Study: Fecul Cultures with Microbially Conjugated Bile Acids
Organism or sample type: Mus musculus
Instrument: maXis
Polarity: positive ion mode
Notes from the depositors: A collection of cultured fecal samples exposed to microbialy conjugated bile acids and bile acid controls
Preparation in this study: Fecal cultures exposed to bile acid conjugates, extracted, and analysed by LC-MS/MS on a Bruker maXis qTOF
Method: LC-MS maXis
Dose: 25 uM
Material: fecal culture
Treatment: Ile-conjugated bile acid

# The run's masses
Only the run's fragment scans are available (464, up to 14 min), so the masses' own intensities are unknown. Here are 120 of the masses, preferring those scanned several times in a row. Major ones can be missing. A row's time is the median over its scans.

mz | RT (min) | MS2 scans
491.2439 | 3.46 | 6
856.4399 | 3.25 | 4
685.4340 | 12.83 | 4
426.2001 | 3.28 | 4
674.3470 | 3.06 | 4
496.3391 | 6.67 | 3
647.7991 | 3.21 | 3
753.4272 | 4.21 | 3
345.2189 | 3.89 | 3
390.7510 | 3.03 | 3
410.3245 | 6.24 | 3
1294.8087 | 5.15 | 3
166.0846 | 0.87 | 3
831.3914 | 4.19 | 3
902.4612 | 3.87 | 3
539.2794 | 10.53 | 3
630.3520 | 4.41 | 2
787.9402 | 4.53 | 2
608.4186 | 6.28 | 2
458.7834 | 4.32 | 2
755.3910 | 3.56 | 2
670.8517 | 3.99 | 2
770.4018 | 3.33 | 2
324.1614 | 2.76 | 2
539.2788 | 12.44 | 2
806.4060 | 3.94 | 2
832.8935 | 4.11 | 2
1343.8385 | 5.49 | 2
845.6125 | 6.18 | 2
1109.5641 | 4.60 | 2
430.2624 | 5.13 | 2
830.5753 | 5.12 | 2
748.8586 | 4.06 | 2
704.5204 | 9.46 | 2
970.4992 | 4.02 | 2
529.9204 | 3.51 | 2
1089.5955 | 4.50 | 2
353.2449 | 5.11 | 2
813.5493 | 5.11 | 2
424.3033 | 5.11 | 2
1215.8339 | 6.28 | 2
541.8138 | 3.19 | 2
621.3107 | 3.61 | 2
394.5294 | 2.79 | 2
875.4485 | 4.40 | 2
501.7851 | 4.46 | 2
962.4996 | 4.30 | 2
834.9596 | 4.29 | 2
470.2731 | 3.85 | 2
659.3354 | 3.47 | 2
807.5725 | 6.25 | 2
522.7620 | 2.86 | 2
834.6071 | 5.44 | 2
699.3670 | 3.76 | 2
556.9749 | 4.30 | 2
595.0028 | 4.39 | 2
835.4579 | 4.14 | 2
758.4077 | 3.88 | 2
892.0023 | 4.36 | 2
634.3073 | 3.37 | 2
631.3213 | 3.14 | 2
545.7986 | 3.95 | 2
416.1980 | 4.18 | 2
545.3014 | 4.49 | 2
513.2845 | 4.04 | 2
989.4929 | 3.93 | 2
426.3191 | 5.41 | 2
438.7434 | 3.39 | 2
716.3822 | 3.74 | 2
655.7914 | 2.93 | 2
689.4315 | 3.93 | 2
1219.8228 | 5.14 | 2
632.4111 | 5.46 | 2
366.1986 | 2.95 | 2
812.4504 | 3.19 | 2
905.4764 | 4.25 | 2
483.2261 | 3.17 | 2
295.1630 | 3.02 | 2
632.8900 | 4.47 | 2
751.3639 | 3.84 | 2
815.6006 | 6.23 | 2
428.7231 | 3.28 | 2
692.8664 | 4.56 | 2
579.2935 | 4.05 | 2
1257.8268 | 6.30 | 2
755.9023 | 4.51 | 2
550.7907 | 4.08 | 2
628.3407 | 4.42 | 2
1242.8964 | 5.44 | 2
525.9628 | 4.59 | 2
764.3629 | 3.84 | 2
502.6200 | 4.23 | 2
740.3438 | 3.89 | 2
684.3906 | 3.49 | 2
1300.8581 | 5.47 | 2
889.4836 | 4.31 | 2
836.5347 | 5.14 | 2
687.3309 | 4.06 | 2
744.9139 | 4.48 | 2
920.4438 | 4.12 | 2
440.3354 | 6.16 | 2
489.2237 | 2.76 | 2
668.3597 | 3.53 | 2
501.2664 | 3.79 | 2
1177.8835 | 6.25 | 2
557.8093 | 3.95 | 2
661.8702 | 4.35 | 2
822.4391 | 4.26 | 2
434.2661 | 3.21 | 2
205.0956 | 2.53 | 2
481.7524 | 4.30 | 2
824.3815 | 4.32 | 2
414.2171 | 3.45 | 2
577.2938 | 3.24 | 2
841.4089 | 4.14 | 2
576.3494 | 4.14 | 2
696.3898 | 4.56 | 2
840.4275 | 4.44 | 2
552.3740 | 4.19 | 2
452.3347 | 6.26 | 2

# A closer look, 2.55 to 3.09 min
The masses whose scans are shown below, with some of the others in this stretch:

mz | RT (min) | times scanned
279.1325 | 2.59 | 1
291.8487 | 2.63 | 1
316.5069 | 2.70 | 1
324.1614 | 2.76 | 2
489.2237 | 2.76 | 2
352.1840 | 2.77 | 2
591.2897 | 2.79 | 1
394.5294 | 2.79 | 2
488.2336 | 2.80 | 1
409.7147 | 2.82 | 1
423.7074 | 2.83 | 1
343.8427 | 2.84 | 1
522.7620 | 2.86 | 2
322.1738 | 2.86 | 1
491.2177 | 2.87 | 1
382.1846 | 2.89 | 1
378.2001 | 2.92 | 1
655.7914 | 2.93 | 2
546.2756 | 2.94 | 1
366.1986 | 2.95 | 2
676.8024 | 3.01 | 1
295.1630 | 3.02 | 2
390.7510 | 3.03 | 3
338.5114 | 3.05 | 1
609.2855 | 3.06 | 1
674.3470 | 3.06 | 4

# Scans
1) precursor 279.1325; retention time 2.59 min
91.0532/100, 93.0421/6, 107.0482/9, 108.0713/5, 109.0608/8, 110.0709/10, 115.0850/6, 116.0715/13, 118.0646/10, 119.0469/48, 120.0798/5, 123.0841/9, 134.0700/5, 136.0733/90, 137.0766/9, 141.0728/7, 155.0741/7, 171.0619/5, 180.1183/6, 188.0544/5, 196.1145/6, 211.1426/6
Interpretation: Best ion formula, uncertain: C14H19N2O4+. This scan alone may not settle the call.

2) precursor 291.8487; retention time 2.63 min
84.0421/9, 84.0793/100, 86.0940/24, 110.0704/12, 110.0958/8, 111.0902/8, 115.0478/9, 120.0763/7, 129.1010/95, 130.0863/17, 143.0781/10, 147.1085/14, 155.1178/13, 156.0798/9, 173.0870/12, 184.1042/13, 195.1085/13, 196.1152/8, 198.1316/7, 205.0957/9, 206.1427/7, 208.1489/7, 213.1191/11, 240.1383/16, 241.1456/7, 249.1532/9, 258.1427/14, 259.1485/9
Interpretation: By mass alone: 84.0793 C5H10N+. Possible markers: 84.0793 (lysine or pipecolate immonium). No confident formula. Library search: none.

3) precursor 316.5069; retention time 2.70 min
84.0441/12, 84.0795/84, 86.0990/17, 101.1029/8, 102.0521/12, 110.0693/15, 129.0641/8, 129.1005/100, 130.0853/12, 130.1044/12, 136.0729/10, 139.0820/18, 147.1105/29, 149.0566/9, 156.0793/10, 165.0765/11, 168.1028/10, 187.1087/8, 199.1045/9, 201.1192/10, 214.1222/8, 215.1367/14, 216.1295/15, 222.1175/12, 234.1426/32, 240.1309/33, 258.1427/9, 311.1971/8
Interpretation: By mass alone: 84.0795 C5H10N+, 84.0441 C4H6NO+. Possible markers: 84.0795 (lysine or pipecolate immonium). No confident formula. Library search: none.

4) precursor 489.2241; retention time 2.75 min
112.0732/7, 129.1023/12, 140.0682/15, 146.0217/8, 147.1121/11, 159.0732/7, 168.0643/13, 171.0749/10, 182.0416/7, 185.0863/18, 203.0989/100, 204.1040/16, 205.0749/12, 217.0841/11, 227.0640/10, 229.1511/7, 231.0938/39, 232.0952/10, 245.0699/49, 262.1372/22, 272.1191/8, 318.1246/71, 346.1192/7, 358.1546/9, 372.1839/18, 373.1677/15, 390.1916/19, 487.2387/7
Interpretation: By mass alone: 129.1023 C6H13N2O+. No confident formula. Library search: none.

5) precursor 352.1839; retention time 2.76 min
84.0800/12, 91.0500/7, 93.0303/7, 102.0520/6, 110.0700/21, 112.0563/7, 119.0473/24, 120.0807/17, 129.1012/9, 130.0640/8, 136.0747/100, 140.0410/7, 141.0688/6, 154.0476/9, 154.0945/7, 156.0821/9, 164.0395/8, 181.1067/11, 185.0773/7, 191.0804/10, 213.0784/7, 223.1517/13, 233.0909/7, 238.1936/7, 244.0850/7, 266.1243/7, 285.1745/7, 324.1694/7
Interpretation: Ion C17H26N3O5+, likely [M+H]+ of C17H25N3O5; structure open. This scan alone may not settle the call.
Candidates for C17H25N3O5 [M+H]+, with the chance of each:
- CC(=O)NCCCCC(NC(=O)C(N)Cc1ccc(O)cc1)C(=O)O (in silico) 0.05
- Tyr-Val-Ala, CC(NC(=O)C(NC(=O)C(N)Cc1ccc(O)cc1)C(C)C)C(=O)O 0.04
- Tyr-Leu-Gly, CC(C)CC(NC(=O)C(N)Cc1ccc(O)cc1)C(=O)NCC(=O)O 0.04
- Tyr-Ala-Val, CC(NC(=O)C(N)Cc1ccc(O)cc1)C(=O)NC(C(=O)O)C(C)C 0.04
- Tyr-Ile-Gly, CCC(C)C(NC(=O)C(N)Cc1ccc(O)cc1)C(=O)NCC(=O)O 0.04
- none of these 0.79
Assigned peaks:
- 84.0800 C5H10N+
- 91.0500 C2H7N2O2+
- 110.0700 C5H8N3+
- 119.0473 C8H7O+
- 120.0807 C8H10N+
- 129.1012 C6H13N2O+
- 130.0640 C9H8N+
- 136.0747 C8H10NO+
- 141.0688 C11H9+
- 154.0476 C7H8NO3+
- 181.1067 C7H17O5+
- 191.0804 C10H11N2O2+
- 233.0909 C12H13N2O3+

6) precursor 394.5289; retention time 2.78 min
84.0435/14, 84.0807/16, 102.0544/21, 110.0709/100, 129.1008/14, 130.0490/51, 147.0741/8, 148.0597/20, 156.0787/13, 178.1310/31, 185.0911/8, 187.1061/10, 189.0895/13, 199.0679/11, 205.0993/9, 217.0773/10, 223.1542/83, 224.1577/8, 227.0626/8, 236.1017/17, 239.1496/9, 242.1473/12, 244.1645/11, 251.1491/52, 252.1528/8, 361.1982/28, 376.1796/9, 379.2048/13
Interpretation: By mass alone: 147.0741 C5H11N2O3+, 130.0490 C5H8NO3+, 102.0544 C4H8NO2+, 84.0807 C5H10N+, 84.0435 C4H6NO+. Possible markers: 84.0807 (lysine or pipecolate immonium). No confident formula. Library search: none.

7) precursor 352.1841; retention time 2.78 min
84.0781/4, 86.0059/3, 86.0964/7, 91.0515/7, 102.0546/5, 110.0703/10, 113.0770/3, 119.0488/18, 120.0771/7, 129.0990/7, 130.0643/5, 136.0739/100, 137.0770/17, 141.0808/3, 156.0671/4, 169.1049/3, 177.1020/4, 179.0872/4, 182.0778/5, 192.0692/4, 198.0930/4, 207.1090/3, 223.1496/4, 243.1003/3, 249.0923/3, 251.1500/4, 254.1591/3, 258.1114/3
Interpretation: [M+H]+ of C17H25N3O5; a weak lead is Tyr-Leu-Gly, CC(C)CC(NC(=O)C(N)Cc1ccc(O)cc1)C(=O)NCC(=O)O or something close to it.
Candidates for C17H25N3O5 [M+H]+, with the chance of each:
- Tyr-Leu-Gly, CC(C)CC(NC(=O)C(N)Cc1ccc(O)cc1)C(=O)NCC(=O)O 0.17
- Tyr-Ile-Gly, CCC(C)C(NC(=O)C(N)Cc1ccc(O)cc1)C(=O)NCC(=O)O 0.05
- none of these 0.78
Assigned peaks:
- 86.0964 C5H12N+
- 102.0546 C4H8NO2+
- 110.0703 C5H8N3+
- 119.0488 C8H7O+
- 130.0643 C9H8N+
- 136.0739 C8H10NO+

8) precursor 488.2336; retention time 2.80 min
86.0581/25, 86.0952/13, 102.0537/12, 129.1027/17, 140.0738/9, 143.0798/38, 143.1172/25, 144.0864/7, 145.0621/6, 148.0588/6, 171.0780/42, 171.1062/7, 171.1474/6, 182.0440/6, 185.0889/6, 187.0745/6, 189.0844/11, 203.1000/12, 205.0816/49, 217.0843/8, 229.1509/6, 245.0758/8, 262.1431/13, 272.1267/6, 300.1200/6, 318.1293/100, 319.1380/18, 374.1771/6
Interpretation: [M+H]+ of C20H33N5O9; a weak lead is CC(C)CC(NC(=O)CN)C(=O)N1CC(O)CC1C(=O)NCC(=O)NC(CCC(=O)O)C(=O)O or something close to it.
Candidates for C20H33N5O9 [M+H]+, with the chance of each:
- CC(C)CC(NC(=O)CN)C(=O)N1CC(O)CC1C(=O)NCC(=O)NC(CCC(=O)O)C(=O)O 0.41
- CCC(C)C(NC(=O)CN)C(=O)N1CC(O)CC1C(=O)NCC(=O)NC(CCC(=O)O)C(=O)O (in silico) 0.04
- none of these 0.55
Assigned peaks:
- 86.0952 C5H12N+
- 102.0537 C4H8NO2+
- 143.0798 C6H11N2O2+
- 143.1172 C7H15N2O+
- 148.0588 C5H10NO4+
- 171.1474 C9H19N2O+
- 187.0745 C12H11O2+
- 203.1000 C8H15N2O4+
- 205.0816 C7H13N2O5+
- 217.0843 C13H13O3+
- 245.0758 C9H13N2O6+
- 262.1431 C15H20NO3+
- 300.1200 C17H18NO4+
- 319.1380 C14H23O8+

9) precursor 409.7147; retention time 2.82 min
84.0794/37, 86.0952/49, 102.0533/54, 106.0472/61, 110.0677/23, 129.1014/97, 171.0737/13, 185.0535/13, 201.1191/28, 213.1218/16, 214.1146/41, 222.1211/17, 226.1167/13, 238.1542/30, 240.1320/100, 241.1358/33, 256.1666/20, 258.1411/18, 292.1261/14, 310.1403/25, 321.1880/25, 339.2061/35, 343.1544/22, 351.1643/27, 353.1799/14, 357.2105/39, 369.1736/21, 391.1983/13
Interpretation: By mass alone: 102.0533 C4H8NO2+, 86.0952 C5H12N+, 84.0794 C5H10N+. Possible markers: 86.0952 (leucine or isoleucine immonium), 84.0794 (lysine or pipecolate immonium). No confident formula. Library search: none.

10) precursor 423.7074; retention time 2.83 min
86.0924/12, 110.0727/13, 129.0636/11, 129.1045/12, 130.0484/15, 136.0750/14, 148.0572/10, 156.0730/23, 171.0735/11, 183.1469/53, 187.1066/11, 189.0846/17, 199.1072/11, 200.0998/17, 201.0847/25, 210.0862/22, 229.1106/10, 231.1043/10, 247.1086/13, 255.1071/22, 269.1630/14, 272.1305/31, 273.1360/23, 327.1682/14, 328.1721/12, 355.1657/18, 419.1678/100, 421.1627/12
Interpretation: By mass alone: 130.0484 C5H8NO3+. No confident formula. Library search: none.

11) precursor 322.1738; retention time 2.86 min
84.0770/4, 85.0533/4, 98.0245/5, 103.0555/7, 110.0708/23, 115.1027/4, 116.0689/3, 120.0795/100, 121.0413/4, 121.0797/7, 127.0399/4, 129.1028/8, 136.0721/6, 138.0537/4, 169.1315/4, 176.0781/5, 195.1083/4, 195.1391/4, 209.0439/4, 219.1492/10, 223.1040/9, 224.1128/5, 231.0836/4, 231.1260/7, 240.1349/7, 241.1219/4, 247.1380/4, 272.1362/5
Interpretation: Best ion formula, uncertain: C16H24N3O4+.
Candidates for C16H23N3O4 [M+H]+, with the chance of each:
- Phe-Gly-Val, CC(C)C(NC(=O)CNC(=O)C(N)Cc1ccccc1)C(=O)O 0.15
- Phe-Val-Gly, CC(C)C(NC(=O)C(N)Cc1ccccc1)C(=O)NCC(=O)O 0.05
- none of these 0.80
Assigned peaks:
- 110.0708 C5H8N3+
- 120.0795 C8H10N+
- 138.0537 C7H8NO2+
- 272.1362 C15H18N3O2+

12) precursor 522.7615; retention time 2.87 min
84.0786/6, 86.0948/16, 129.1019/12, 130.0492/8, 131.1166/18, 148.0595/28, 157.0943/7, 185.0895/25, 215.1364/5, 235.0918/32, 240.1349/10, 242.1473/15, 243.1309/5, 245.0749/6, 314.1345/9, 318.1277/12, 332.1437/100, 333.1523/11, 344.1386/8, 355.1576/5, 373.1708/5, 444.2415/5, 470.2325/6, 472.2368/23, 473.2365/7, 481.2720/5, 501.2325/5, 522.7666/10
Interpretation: By mass alone: 130.0492 C5H8NO3+, 129.1019 C6H13N2O+, 86.0948 C5H12N+. Possible markers: 86.0948 (leucine or isoleucine immonium). No confident formula. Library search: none.

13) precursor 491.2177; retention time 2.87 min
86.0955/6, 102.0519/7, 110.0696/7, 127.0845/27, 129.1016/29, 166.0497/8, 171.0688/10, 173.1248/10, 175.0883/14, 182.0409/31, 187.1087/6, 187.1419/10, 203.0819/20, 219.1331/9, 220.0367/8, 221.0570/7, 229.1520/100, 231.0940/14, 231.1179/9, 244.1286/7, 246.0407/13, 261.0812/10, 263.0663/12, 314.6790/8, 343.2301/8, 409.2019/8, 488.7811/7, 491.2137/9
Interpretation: Best ion formula, uncertain: C20H35N4O8S+. This scan alone may not settle the call.
Assigned peaks:
- 86.0955 C5H12N+
- 110.0696 C5H8N3+
- 127.0845 C6H11N2O+
- 129.1016 C6H13N2O+
- 166.0497 C8H8NO3+
- 171.0688 C6H11N4S+
- 175.0883 C7H15N2OS+
- 187.1419 C9H19N2O2+
- 203.0819 C8H15N2O2S+
- 219.1331 C9H19N2O4+
- 229.1520 C11H21N2O3+
- 231.1179 C15H19S+
- 246.0407 C9H12NO5S+
- 261.0812 C8H13N4O6+
- 343.2301 C16H31N4O4+
- 409.2019 C19H29N4O6+
- 491.2137 C20H35N4O8S+ (precursor)

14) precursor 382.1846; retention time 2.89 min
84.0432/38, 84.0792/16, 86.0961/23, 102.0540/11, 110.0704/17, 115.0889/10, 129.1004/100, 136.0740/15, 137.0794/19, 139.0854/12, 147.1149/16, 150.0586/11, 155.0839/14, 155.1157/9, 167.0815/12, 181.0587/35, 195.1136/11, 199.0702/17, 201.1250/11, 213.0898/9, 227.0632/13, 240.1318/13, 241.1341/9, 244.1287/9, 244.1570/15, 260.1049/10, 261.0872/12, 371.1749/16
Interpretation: By mass alone: 155.0839 C12H11+, 102.0540 C4H8NO2+, 86.0961 C5H12N+, 84.0792 C5H10N+, 84.0432 C4H6NO+. Possible markers: 86.0961 (leucine or isoleucine immonium), 84.0792 (lysine or pipecolate immonium), 84.0432 (glutamate or glutamine fragment). No confident formula. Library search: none.

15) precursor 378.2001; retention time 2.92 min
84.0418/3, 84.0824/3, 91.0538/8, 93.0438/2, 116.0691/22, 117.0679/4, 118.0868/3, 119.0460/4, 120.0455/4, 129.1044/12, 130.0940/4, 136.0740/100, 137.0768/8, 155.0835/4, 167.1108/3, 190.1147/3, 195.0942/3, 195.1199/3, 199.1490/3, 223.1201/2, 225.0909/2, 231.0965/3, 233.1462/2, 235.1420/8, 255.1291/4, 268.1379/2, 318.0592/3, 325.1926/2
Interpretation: Best ion formula, uncertain: C19H28N3O5+.
Candidates for C19H27N3O5 [M+H]+, with the chance of each:
- Tyr-Val-Pro, CC(C)C(NC(=O)C(N)Cc1ccc(O)cc1)C(=O)N1CCCC1C(=O)O 0.15
- Val-Tyr-Pro, CC(C)C(N)C(=O)NC(Cc1ccc(O)cc1)C(=O)N1CCCC1C(=O)O 0.10
- none of these 0.75
Assigned peaks:
- 91.0538 C7H7+
- 116.0691 C5H10NO2+
- 117.0679 C9H9+
- 136.0740 C8H10NO+
- 155.0835 C12H11+
- 235.1420 C13H19N2O2+

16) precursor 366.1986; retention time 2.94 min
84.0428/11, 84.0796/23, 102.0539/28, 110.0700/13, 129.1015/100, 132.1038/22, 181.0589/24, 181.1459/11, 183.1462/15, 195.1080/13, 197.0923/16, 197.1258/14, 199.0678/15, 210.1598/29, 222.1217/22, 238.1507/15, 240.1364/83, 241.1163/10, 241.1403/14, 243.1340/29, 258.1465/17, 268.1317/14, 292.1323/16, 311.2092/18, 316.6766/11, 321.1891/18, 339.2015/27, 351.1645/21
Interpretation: Best ion formula, uncertain: C18H28N3O5+. The call may need more than this one scan.
Assigned peaks:
- 84.0428 C4H6NO+
- 84.0796 C5H10N+
- 102.0539 C4H8NO2+
- 110.0700 C5H8N3+
- 129.1015 C6H13N2O+
- 181.0589 C8H9N2O3+
- 197.0923 C12H11N3+•
- 197.1258 C10H17N2O2+
- 222.1217 C11H16N3O2+
- 240.1364 C16H18NO+
- 241.1163 C11H17N2O4+
- 243.1340 C14H17N3O+•
- 258.1465 C16H20NO2+
- 268.1317 C17H18NO2+

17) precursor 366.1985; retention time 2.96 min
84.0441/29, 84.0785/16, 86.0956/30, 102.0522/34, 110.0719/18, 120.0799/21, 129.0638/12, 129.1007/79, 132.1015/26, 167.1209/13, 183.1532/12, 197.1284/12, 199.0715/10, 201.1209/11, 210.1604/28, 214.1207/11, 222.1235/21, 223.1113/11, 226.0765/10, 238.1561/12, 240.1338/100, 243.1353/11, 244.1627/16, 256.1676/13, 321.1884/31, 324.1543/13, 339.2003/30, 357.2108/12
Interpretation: Best ion formula, uncertain: C18H28N3O5+. The call may need more than this one scan.
Assigned peaks:
- 84.0441 C4H6NO+
- 86.0956 C5H12N+
- 120.0799 C8H10N+
- 129.0638 C5H9N2O2+
- 129.1007 C6H13N2O+
- 132.1015 C6H14NO2+
- 197.1284 C10H17N2O2+
- 201.1209 C9H17N2O3+
- 214.1207 C14H16NO+
- 223.1113 C16H15O+
- 238.1561 C17H20N+
- 243.1353 C16H19O2+
- 244.1627 C11H22N3O3+
- 256.1676 C17H22NO+
- 324.1543 C15H22N3O5+ loss of C3H6

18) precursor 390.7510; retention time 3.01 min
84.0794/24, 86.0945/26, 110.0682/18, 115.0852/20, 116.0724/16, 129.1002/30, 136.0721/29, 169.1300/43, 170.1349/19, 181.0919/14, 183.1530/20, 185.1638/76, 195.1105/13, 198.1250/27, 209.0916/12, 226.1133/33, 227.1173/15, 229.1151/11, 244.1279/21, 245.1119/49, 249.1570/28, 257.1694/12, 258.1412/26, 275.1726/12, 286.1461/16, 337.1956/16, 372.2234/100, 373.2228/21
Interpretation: By mass alone: 115.0852 C5H11N2O+, 84.0794 C5H10N+. Possible markers: 84.0794 (lysine or pipecolate immonium). No confident formula. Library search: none.

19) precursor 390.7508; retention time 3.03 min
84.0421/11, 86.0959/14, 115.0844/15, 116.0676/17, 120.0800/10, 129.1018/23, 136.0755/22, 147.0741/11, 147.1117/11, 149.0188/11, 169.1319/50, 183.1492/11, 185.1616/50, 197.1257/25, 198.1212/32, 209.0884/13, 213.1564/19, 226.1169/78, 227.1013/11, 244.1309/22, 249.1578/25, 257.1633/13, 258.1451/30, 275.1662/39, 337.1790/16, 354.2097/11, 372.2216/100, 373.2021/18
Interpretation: By mass alone: 147.0741 C5H11N2O3+, 136.0755 C8H10NO+, 129.1018 C6H13N2O+, 120.0800 C8H10N+, 86.0959 C5H12N+. Possible markers: 136.0755 (tyrosine immonium). No confident formula. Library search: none.

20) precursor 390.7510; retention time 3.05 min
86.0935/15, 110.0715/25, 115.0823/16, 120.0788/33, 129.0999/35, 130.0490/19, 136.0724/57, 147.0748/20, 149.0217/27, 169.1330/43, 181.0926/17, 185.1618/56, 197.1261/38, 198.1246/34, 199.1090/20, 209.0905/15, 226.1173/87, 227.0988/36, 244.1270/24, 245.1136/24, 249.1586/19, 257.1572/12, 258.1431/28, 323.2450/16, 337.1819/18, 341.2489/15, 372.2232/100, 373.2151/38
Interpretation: By mass alone: 169.1330 C9H17N2O+, 147.0748 C5H11N2O3+, 130.0490 C5H8NO3+. No confident formula. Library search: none.

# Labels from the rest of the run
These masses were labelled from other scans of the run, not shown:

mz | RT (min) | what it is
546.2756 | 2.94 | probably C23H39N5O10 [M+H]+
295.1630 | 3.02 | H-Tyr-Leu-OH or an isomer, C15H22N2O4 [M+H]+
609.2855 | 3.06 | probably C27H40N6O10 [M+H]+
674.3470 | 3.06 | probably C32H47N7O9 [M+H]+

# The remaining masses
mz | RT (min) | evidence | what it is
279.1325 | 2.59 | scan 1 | tentatively C14H19N2O4+
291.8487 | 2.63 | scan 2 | unassigned
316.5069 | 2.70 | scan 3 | unassigned
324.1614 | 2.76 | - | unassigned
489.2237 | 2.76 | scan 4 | unassigned
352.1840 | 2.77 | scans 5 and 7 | tentatively Tyr-Leu-Gly or an isomer, C17H25N3O5 [M+H]+
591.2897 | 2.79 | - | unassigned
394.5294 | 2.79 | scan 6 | unassigned
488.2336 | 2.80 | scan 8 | tentatively CC(C)CC(NC(=O)CN)C(=O)N1CC(O)CC1C(=O)NCC(=O)NC(CCC(=O)O)C(=O)O or an isomer, C20H33N5O9 [M+H]+
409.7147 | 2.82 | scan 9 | unassigned
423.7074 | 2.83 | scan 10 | unassigned
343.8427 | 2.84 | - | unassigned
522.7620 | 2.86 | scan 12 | unassigned
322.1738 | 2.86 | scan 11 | tentatively C16H24N3O4+
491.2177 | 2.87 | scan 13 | tentatively C20H35N4O8S+
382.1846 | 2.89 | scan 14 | unassigned
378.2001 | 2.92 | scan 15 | tentatively C19H28N3O5+
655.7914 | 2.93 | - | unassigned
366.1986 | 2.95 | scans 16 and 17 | tentatively C18H28N3O5+
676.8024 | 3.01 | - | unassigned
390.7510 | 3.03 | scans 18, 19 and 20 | unassigned
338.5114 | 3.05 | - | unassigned